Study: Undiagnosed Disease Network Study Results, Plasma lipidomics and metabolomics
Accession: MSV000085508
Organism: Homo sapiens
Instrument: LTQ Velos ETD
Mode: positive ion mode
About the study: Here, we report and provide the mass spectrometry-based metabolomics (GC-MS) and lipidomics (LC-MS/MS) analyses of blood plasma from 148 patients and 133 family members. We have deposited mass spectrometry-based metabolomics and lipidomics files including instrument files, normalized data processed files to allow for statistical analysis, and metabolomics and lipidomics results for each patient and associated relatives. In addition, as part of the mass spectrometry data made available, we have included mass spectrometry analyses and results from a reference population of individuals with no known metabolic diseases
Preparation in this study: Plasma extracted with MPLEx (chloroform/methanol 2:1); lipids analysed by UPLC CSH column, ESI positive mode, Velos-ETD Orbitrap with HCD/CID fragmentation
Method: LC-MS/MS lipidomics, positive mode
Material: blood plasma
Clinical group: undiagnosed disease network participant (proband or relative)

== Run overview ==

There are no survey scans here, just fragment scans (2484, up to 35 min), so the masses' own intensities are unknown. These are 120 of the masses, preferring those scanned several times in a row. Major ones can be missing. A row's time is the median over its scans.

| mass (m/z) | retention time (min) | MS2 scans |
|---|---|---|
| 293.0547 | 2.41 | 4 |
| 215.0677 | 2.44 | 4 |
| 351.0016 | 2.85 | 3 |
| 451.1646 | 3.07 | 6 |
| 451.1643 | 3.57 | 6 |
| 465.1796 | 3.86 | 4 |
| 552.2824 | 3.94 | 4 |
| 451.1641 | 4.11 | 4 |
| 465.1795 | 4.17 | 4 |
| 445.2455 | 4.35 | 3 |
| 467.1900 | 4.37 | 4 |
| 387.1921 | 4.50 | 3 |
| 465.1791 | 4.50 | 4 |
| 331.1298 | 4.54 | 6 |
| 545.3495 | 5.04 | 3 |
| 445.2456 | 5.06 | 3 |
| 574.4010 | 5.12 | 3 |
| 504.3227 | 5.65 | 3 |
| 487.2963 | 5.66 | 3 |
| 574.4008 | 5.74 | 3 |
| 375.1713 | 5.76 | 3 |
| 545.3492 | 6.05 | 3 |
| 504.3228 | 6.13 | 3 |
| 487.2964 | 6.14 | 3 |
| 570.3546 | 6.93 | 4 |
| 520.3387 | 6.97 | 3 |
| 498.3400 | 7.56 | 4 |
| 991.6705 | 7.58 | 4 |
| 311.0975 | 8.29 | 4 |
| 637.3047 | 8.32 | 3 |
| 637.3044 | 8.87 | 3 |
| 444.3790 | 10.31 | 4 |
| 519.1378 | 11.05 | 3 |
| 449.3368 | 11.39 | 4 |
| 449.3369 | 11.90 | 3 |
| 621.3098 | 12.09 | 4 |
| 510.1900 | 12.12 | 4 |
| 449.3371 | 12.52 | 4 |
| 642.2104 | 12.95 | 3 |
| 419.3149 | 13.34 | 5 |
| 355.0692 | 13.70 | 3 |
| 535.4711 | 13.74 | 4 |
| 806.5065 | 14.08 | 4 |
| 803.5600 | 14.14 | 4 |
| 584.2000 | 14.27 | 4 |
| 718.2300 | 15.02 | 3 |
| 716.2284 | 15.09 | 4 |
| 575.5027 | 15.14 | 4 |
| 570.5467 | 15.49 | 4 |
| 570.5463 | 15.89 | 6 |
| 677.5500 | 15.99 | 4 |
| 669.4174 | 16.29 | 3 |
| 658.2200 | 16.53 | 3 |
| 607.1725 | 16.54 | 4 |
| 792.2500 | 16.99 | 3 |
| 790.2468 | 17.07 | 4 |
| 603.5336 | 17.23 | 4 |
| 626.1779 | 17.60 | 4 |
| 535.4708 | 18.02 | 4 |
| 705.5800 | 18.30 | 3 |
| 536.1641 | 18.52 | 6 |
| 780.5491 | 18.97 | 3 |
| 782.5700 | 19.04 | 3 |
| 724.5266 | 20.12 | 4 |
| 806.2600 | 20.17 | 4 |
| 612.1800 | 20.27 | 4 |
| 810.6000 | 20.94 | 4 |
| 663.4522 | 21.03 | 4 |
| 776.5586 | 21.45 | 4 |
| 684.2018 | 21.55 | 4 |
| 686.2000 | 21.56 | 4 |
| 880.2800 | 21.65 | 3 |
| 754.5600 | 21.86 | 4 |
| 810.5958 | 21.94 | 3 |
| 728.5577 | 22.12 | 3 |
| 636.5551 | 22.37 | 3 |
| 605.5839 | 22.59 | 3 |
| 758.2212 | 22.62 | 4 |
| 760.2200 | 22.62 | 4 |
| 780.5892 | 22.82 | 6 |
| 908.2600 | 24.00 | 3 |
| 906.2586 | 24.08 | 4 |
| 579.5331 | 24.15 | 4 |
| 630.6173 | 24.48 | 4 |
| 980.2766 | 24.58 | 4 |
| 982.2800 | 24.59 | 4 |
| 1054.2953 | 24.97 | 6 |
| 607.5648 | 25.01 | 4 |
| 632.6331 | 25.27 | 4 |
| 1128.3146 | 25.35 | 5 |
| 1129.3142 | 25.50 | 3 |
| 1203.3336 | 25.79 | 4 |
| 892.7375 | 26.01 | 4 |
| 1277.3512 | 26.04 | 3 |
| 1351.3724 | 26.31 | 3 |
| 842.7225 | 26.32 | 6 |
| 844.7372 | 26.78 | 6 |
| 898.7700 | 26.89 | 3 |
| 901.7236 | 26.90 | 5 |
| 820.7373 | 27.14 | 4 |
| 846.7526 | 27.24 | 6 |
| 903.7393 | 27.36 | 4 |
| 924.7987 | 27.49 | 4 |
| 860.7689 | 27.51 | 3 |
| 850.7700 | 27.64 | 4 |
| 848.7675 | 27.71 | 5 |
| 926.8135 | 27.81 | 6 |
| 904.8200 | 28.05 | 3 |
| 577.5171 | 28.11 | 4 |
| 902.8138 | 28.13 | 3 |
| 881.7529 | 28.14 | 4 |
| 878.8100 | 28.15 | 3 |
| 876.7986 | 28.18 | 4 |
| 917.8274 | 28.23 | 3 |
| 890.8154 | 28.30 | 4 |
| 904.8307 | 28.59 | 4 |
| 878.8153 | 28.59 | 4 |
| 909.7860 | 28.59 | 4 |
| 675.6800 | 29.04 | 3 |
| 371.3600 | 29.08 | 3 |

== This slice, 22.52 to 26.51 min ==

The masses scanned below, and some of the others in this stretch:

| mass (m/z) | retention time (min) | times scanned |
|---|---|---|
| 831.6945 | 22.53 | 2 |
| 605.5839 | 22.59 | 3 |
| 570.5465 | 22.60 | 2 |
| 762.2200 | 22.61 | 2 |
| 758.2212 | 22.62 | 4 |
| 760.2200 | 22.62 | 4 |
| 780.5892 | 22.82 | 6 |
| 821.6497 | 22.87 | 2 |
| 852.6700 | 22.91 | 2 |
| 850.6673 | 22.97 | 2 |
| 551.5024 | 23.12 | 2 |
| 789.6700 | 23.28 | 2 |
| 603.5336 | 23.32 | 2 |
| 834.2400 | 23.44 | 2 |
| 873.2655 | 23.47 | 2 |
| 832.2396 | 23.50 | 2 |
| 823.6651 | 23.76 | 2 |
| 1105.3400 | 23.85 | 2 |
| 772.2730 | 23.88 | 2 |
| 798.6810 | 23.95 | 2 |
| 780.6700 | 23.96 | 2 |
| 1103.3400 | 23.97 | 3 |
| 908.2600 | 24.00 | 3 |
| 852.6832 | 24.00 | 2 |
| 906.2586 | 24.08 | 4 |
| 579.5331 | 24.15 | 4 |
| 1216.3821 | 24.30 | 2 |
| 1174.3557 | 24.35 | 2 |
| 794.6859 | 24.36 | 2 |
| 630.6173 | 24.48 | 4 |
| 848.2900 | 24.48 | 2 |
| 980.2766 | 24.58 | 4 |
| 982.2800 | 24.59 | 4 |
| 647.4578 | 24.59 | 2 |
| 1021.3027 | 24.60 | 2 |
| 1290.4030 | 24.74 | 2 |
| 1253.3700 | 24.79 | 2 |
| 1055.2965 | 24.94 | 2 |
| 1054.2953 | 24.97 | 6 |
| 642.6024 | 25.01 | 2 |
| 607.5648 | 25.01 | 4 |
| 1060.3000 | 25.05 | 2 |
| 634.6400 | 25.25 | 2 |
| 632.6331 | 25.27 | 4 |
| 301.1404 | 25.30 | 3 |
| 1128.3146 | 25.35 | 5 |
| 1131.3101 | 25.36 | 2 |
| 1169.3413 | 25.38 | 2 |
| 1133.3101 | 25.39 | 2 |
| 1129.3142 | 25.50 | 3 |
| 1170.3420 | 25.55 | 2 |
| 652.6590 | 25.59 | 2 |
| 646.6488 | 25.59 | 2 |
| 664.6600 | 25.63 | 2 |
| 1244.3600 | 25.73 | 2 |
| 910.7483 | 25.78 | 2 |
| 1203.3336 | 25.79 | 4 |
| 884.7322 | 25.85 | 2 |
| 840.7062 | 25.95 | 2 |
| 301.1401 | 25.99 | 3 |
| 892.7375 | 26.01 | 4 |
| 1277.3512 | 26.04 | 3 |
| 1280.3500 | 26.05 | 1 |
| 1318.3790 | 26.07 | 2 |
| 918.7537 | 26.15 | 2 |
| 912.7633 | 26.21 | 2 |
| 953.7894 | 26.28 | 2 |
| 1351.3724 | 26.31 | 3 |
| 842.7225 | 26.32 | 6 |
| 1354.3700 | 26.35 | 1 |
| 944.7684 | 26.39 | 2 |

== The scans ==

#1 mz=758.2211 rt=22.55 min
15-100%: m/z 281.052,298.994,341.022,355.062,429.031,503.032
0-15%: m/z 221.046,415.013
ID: Likely siloxane background ion. This scan alone may not settle the call.

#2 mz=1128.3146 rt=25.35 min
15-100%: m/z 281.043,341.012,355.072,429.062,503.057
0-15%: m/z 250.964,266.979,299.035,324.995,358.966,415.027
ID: Likely siloxane background ion. This scan alone may not settle the call.

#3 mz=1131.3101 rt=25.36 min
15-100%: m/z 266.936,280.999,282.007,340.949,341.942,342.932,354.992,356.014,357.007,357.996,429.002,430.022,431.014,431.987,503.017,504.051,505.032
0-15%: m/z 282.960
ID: Likely siloxane background ion. This scan alone may not settle the call.

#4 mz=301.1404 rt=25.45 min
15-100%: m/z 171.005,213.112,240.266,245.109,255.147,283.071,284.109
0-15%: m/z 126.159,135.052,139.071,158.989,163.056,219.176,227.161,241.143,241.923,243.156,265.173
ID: Best ion formula, uncertain: C16H22NaO4+. This scan alone may not settle the call.

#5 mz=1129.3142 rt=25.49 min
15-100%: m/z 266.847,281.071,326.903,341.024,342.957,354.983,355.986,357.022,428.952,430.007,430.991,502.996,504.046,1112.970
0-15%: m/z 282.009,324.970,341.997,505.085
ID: Likely siloxane background ion. This scan alone may not settle the call.

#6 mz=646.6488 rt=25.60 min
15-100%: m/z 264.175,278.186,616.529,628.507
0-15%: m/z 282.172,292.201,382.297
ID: The ion is C43H84NO2+. This scan alone may not settle the call. Some main peaks are unassigned, so the spectrum may be mixed.

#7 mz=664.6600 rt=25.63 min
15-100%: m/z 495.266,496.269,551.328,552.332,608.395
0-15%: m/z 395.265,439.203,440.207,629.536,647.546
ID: Best ion formula, uncertain: C43H86NO3+. Some main peaks are unassigned, so the spectrum may be mixed.

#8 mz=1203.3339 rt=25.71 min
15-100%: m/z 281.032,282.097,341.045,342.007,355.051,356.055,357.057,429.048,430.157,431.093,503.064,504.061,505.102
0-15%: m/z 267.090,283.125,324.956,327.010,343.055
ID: Likely siloxane background ion. This scan alone may not settle the call.

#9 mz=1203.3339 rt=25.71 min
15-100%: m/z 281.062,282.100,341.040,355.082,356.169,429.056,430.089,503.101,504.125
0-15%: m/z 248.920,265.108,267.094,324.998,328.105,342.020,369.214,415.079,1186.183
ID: Likely siloxane background ion. This scan alone may not settle the call.

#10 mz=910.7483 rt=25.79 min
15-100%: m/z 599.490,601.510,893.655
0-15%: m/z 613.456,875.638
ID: Best ion formula, uncertain: C57H100NO7+. This scan alone may not settle the call.

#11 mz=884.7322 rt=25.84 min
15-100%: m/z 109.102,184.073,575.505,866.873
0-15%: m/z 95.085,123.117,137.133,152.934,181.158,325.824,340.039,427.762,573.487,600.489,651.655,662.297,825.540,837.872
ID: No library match. Formula: undetermined. By mass alone: 137.133 C10H17+, 123.117 C9H15+, 95.085 C7H11+.

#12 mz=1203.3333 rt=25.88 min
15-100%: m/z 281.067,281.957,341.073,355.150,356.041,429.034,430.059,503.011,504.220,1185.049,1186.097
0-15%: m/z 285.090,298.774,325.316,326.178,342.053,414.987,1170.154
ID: Likely siloxane background ion. This scan alone may not settle the call.

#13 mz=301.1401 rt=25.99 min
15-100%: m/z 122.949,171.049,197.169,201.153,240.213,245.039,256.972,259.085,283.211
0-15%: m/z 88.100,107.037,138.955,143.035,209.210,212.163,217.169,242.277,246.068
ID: Best ion formula, uncertain: C16H22NaO4+. This scan alone may not settle the call.

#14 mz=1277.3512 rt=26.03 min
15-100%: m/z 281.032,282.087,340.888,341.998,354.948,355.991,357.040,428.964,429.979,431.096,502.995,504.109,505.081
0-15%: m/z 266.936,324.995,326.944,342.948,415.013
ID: Likely siloxane background ion. This scan alone may not settle the call.

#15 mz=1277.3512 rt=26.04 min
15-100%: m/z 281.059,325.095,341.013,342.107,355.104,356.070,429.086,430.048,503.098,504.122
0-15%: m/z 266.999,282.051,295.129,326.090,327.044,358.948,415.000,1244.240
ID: Likely siloxane background ion. This scan alone may not settle the call.

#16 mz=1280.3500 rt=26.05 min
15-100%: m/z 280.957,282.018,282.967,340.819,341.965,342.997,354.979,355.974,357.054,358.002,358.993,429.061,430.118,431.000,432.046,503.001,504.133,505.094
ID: Likely siloxane background ion. This scan alone may not settle the call.

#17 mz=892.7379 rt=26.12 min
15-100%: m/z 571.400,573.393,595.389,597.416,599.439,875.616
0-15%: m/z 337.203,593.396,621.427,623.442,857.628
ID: Best ion formula, uncertain: C57H98NO6+.

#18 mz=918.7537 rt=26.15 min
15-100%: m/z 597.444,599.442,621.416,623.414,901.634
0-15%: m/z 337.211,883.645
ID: The ion is C59H100NO6+. This scan alone may not settle the call.

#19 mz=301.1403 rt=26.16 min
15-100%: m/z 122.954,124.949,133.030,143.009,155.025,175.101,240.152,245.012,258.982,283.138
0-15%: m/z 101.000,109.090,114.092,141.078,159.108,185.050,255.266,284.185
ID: Best ion formula, uncertain: C16H22NaO4+. This scan alone may not settle the call.

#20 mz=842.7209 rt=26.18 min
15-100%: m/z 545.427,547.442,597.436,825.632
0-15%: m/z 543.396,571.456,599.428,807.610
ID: The ion is C53H96NO6+. This scan alone may not settle the call. Some main peaks are unassigned, so the spectrum may be mixed.

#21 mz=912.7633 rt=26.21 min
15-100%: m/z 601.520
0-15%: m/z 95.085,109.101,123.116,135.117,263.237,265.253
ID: Best ion formula, uncertain: C57H102NO7+.
Annotated peaks:
  601.520: C39H69O4+
  265.253: C18H33O+
  263.237: C18H31O+
  135.117: C10H15+
  123.116: C9H15+
  109.101: C8H13+
  95.085: C7H11+

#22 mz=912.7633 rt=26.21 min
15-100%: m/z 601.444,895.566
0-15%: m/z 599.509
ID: Best ion formula, uncertain: C57H102NO7+. This scan alone may not settle the call.

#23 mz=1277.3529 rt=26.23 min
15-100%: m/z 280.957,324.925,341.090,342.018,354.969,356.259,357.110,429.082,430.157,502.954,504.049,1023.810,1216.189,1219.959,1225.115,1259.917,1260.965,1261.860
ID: Likely siloxane background ion. This scan alone may not settle the call.

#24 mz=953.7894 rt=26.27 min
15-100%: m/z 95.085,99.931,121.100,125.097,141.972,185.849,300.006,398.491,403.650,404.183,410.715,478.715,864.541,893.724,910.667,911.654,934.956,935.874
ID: Best ion formula, uncertain: C59H105N2O7+. Another ion of the same compound would help confirm this.

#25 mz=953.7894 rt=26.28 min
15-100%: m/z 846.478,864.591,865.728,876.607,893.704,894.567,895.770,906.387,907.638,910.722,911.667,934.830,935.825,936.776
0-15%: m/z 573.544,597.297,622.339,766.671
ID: Best ion formula, uncertain: C59H105N2O7+. Another ion of the same compound would help confirm this.

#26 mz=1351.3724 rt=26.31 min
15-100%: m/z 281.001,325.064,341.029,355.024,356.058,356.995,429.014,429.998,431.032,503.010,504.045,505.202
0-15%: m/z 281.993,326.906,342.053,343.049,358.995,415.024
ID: Likely siloxane background ion. This scan alone may not settle the call.

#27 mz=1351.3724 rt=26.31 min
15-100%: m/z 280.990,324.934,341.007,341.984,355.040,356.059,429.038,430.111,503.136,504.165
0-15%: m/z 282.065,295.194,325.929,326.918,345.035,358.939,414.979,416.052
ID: Likely siloxane background ion. This scan alone may not settle the call.

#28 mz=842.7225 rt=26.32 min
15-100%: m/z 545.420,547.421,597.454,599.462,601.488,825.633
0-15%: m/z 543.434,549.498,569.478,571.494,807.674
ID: Best ion formula, uncertain: C53H96NO6+.

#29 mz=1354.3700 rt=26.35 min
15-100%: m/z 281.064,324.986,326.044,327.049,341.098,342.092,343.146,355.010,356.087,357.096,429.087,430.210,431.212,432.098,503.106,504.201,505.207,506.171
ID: Likely siloxane background ion. This scan alone may not settle the call.

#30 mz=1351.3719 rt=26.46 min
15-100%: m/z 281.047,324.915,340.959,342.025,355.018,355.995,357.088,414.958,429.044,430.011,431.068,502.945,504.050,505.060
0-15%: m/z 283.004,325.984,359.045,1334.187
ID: Likely siloxane background ion. This scan alone may not settle the call.

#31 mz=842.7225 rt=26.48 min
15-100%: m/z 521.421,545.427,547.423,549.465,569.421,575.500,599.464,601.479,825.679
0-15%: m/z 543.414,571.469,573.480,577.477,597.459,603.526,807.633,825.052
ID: Best ion formula, uncertain: C53H96NO6+.

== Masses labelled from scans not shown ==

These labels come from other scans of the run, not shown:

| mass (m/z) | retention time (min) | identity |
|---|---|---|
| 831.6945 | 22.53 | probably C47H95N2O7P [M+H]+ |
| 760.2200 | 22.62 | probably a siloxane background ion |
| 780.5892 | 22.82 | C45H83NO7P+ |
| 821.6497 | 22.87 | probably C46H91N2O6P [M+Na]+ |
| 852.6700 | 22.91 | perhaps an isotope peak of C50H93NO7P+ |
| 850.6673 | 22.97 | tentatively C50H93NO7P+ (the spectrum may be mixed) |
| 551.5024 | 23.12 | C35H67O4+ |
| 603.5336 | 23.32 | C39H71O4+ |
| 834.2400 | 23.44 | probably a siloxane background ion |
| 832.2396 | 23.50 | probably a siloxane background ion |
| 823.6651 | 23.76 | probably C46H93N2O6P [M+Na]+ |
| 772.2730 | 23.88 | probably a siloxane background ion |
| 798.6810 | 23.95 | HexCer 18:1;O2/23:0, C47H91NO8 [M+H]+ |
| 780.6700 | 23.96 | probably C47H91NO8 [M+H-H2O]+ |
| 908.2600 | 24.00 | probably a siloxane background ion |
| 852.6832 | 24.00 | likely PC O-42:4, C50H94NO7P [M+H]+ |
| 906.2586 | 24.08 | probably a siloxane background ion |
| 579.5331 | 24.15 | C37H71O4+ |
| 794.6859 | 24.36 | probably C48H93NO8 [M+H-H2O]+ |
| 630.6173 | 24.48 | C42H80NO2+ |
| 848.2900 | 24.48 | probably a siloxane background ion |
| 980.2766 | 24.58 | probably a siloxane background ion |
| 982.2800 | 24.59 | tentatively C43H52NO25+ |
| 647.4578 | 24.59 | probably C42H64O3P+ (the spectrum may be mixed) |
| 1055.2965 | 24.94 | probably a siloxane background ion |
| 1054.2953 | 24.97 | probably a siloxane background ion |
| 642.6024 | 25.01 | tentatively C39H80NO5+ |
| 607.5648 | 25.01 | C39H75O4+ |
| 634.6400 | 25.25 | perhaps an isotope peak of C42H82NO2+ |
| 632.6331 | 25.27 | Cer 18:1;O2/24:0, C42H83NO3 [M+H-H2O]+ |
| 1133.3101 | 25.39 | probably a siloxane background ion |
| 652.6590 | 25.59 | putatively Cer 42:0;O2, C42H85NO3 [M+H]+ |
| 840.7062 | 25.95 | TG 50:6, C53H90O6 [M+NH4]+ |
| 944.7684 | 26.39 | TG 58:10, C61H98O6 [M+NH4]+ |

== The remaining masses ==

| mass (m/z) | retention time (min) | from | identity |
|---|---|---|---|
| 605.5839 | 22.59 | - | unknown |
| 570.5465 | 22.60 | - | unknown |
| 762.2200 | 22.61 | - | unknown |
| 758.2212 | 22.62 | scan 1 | probably a siloxane background ion |
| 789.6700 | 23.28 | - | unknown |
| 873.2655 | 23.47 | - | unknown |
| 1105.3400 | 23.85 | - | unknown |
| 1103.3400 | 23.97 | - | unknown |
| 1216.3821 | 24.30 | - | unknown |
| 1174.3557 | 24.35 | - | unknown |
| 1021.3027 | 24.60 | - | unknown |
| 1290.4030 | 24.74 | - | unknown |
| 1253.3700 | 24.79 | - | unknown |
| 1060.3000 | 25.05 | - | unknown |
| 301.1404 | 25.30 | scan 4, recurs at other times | tentatively C16H22NaO4+ (perhaps background, or a peak's tail) |
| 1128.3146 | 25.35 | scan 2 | probably a siloxane background ion |
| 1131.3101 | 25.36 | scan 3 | probably a siloxane background ion |
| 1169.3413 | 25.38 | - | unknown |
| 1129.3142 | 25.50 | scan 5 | probably a siloxane background ion |
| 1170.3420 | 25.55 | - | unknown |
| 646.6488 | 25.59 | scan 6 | probably C43H84NO2+ (the spectrum may be mixed) |
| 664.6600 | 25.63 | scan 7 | tentatively C43H86NO3+ (the spectrum may be mixed) |
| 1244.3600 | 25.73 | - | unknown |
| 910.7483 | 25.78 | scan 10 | tentatively C57H100NO7+ |
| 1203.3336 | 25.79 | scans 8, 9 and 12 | probably a siloxane background ion |
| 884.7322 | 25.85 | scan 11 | unknown |
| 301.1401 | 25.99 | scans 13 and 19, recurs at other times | tentatively C16H22NaO4+ (perhaps background, or a peak's tail) |
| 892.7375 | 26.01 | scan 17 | tentatively C57H98NO6+ |
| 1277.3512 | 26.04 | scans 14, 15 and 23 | probably a siloxane background ion |
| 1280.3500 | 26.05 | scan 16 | probably a siloxane background ion |
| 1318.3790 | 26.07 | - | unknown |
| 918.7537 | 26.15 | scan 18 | probably C59H100NO6+ |
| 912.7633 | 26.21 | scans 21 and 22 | tentatively C57H102NO7+ |
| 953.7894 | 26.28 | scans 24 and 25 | tentatively C59H105N2O7+ |
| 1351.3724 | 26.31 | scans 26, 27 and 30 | probably a siloxane background ion |
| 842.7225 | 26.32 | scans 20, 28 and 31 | probably C53H96NO6+ (the spectrum may be mixed) |
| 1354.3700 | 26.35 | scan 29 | probably a siloxane background ion |